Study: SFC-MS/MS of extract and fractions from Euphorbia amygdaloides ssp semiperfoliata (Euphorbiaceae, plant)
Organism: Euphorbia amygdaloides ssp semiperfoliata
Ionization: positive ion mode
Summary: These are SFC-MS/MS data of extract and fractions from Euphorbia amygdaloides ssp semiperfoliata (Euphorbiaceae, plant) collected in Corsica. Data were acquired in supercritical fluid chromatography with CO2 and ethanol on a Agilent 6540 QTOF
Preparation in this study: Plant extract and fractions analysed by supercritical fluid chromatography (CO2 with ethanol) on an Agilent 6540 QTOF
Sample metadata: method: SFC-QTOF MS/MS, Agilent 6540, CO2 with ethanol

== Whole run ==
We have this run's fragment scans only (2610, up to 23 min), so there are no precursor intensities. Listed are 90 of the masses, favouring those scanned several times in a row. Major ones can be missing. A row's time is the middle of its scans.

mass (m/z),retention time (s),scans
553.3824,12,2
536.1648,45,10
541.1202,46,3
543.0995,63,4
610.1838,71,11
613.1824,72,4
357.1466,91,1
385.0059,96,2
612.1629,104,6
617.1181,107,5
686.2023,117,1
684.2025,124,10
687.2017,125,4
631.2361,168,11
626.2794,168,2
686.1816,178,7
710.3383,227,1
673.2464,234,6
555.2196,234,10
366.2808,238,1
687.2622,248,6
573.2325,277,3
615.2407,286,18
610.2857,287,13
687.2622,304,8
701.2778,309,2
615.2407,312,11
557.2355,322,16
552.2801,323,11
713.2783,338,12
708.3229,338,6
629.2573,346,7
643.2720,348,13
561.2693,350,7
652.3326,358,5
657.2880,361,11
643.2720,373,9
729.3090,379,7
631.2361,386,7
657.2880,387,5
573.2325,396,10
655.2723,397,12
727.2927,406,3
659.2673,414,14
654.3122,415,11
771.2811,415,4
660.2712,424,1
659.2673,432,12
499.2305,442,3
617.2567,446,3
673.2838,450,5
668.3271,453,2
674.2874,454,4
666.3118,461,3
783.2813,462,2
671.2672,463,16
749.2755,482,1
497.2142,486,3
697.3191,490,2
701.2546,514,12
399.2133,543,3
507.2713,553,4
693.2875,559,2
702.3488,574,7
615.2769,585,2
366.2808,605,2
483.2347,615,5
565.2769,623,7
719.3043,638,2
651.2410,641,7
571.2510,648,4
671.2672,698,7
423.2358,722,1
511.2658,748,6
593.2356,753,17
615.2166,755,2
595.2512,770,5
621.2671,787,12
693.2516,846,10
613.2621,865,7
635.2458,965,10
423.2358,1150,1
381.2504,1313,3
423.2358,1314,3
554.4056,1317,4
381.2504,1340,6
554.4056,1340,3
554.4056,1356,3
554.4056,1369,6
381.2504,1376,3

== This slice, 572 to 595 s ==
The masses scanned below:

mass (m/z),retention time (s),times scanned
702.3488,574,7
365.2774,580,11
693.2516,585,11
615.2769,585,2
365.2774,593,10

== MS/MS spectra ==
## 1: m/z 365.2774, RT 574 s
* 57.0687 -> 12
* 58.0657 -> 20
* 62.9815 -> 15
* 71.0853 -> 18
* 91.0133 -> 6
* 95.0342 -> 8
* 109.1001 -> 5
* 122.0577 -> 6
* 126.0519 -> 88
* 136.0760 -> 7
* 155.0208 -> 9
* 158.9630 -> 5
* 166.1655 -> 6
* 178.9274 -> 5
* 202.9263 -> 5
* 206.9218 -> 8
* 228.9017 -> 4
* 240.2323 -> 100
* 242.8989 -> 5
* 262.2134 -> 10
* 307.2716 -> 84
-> Likely Lauramidopropyl betaine, CCCCCCCCCCCC(=O)NCCC[N+](C)(C)CC(=O)[O-] or a close isomer (C19H38N2O3, [M+Na]+).

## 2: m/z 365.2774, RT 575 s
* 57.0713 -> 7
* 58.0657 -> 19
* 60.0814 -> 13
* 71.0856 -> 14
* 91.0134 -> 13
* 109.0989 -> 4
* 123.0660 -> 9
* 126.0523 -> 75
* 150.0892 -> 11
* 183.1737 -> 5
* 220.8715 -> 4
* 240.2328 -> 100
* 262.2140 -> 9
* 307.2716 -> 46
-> Likely Lauramidopropyl betaine, CCCCCCCCCCCC(=O)NCCC[N+](C)(C)CC(=O)[O-] or a close isomer (C19H38N2O3, [M+Na]+). Class: Carboxylic acids and derivatives.

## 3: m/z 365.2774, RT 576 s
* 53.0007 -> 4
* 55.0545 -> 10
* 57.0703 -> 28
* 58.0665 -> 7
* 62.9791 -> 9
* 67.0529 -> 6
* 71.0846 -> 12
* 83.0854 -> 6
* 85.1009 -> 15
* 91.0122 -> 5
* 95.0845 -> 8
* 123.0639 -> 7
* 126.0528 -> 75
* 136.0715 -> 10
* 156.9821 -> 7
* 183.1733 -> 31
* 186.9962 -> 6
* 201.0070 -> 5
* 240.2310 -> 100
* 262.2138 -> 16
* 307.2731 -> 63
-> Likely Lauramidopropyl betaine, CCCCCCCCCCCC(=O)NCCC[N+](C)(C)CC(=O)[O-] or a close isomer (C19H38N2O3, [M+Na]+). Class: Carboxylic acids and derivatives.

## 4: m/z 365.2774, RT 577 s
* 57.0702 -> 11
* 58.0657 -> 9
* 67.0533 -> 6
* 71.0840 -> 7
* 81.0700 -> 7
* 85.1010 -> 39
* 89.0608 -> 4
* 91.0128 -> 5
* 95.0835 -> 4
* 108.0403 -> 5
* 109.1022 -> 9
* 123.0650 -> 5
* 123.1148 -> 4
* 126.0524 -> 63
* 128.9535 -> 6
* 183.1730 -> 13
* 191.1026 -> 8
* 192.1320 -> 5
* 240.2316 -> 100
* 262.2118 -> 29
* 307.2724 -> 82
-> Likely Lauramidopropyl betaine, CCCCCCCCCCCC(=O)NCCC[N+](C)(C)CC(=O)[O-] or a close isomer (C19H38N2O3, [M+Na]+). Class: Carboxylic acids and derivatives.

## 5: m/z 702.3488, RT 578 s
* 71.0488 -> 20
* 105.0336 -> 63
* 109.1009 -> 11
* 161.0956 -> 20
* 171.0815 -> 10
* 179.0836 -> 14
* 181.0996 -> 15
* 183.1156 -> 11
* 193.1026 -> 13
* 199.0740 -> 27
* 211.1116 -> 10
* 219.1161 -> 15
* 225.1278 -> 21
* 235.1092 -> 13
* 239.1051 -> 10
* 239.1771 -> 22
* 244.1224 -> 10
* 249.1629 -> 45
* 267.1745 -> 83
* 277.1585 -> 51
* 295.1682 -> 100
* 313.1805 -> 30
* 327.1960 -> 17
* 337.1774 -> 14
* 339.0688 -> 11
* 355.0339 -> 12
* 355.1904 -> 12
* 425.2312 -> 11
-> C37H52NO12+; most likely C37H48O12 as [M+NH4]+. No structure assigned.

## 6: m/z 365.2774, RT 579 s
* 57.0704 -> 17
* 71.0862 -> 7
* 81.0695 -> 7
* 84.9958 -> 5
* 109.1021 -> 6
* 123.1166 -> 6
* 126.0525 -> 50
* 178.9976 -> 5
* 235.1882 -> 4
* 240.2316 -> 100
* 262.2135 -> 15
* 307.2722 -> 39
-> Likely Lauramidopropyl betaine, CCCCCCCCCCCC(=O)NCCC[N+](C)(C)CC(=O)[O-] or a close isomer (C19H38N2O3, [M+Na]+).

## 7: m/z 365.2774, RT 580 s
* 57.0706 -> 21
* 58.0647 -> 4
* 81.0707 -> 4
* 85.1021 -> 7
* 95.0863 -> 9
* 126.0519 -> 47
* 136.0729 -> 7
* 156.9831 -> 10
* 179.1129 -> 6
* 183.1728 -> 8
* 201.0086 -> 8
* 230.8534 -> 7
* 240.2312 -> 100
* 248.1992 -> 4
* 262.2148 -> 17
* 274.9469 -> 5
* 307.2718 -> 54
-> Likely Lauramidopropyl betaine, CCCCCCCCCCCC(=O)NCCC[N+](C)(C)CC(=O)[O-] or a close isomer (C19H38N2O3, [M+Na]+). Class: Carboxylic acids and derivatives.

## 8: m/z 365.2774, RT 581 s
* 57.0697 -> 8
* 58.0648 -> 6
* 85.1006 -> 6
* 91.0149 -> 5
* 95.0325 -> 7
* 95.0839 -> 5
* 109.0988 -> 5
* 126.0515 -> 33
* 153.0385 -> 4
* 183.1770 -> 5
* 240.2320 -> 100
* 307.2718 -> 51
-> Likely Lauramidopropyl betaine, CCCCCCCCCCCC(=O)NCCC[N+](C)(C)CC(=O)[O-] or a close isomer (C19H38N2O3, [M+Na]+). Class: Carboxylic acids and derivatives.

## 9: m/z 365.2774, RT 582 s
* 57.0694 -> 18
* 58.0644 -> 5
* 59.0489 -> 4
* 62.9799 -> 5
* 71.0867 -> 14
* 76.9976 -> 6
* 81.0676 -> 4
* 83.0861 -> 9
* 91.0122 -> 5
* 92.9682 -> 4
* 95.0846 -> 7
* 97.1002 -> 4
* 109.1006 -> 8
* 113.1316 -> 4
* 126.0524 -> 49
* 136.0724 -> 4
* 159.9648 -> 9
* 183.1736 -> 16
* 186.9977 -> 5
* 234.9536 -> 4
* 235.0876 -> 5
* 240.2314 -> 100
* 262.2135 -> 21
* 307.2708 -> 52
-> Likely Lauramidopropyl betaine, CCCCCCCCCCCC(=O)NCCC[N+](C)(C)CC(=O)[O-] or a close isomer (C19H38N2O3, [M+Na]+). Class: Carboxylic acids and derivatives.

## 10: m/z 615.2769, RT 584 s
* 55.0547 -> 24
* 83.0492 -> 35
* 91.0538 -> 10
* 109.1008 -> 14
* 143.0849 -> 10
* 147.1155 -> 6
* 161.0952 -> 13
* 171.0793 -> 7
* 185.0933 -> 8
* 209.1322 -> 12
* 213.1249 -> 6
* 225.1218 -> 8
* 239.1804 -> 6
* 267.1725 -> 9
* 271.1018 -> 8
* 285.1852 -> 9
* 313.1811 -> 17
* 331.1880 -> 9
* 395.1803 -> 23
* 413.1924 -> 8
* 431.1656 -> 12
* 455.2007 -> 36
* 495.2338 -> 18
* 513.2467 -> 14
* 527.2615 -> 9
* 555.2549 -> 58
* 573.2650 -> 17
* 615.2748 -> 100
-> Neutral losses: C2H2O to 573.2650, C2H4O2 to 555.2549. Ion formula probably C31H44NaO11+.

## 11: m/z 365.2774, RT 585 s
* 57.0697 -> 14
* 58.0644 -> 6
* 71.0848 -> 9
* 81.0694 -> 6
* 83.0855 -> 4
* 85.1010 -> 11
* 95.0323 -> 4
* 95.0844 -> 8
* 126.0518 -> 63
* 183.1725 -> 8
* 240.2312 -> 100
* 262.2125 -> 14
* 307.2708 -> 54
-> Likely Lauramidopropyl betaine, CCCCCCCCCCCC(=O)NCCC[N+](C)(C)CC(=O)[O-] or a close isomer (C19H38N2O3, [M+Na]+). Class: Carboxylic acids and derivatives.

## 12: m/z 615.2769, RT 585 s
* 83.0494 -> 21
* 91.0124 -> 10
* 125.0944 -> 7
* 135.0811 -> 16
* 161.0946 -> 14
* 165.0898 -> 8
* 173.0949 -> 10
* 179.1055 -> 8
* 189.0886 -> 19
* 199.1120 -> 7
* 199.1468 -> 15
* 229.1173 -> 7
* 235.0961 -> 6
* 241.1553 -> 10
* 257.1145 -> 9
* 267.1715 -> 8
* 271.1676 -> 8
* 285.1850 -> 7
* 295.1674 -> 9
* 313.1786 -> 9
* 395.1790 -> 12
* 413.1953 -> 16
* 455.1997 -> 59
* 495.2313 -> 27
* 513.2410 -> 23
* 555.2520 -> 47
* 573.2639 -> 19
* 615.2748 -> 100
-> Neutral losses: C2H2O to 573.2639, C2H4O2 to 555.2520. Ion formula C33H43O11+; adduct and structure open. This ion alone may not settle the call.

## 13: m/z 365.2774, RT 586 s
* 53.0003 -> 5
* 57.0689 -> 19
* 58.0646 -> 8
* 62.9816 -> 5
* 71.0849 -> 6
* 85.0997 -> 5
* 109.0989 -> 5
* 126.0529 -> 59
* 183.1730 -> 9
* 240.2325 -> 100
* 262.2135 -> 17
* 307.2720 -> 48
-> Likely Lauramidopropyl betaine, CCCCCCCCCCCC(=O)NCCC[N+](C)(C)CC(=O)[O-] or a close isomer (C19H38N2O3, [M+Na]+). Class: Carboxylic acids and derivatives.

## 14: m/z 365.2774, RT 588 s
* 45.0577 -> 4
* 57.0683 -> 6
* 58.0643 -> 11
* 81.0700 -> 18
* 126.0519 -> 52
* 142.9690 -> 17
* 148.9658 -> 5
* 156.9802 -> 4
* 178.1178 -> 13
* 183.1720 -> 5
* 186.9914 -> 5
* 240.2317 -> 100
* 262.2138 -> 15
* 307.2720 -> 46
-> Likely Lauramidopropyl betaine, CCCCCCCCCCCC(=O)NCCC[N+](C)(C)CC(=O)[O-] or a close isomer (C19H38N2O3, [M+Na]+). Class: Carboxylic acids and derivatives.

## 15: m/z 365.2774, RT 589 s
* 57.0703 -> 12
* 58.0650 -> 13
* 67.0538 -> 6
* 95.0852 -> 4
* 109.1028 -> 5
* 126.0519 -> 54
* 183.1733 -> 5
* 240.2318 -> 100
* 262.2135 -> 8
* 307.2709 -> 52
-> Likely Lauramidopropyl betaine, CCCCCCCCCCCC(=O)NCCC[N+](C)(C)CC(=O)[O-] or a close isomer (C19H38N2O3, [M+Na]+). Class: Carboxylic acids and derivatives.

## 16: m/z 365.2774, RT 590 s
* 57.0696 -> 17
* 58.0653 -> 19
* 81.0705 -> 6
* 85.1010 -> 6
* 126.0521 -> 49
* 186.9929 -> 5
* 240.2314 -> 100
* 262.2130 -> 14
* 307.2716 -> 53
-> Likely Lauramidopropyl betaine, CCCCCCCCCCCC(=O)NCCC[N+](C)(C)CC(=O)[O-] or a close isomer (C19H38N2O3, [M+Na]+). Class: Carboxylic acids and derivatives.

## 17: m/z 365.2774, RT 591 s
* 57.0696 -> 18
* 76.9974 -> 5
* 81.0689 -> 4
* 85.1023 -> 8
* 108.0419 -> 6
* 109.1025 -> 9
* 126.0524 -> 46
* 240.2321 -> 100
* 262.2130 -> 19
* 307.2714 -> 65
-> Likely Lauramidopropyl betaine, CCCCCCCCCCCC(=O)NCCC[N+](C)(C)CC(=O)[O-] or a close isomer (C19H38N2O3, [M+Na]+). Class: Carboxylic acids and derivatives.

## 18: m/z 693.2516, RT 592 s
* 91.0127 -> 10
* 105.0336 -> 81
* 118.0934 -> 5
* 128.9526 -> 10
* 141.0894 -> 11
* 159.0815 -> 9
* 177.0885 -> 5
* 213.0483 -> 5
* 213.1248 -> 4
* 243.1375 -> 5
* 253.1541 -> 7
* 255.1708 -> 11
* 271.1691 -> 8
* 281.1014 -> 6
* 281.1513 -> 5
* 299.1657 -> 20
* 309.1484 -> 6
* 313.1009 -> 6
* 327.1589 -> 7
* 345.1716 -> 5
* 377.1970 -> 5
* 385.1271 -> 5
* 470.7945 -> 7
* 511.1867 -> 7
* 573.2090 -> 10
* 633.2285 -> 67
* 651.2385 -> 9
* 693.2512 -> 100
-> Neutral losses: C2H2O to 651.2385, C2H4O2 to 633.2285. Ion formula probably C35H42NaO13+.

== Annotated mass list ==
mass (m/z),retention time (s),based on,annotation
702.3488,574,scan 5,probably C37H48O12 [M+NH4]+
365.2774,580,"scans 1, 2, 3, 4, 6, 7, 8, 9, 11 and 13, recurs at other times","likely Lauramidopropyl betaine or an isomer, C19H38N2O3 [M+Na]+, usually a lab contaminant (perhaps background, or a peak's tail)"
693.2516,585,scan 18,tentatively C35H42NaO13+
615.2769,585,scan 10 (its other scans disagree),tentatively C31H44NaO11+
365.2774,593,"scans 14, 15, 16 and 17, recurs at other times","likely Lauramidopropyl betaine or an isomer, C19H38N2O3 [M+Na]+, usually a lab contaminant (perhaps background, or a peak's tail)"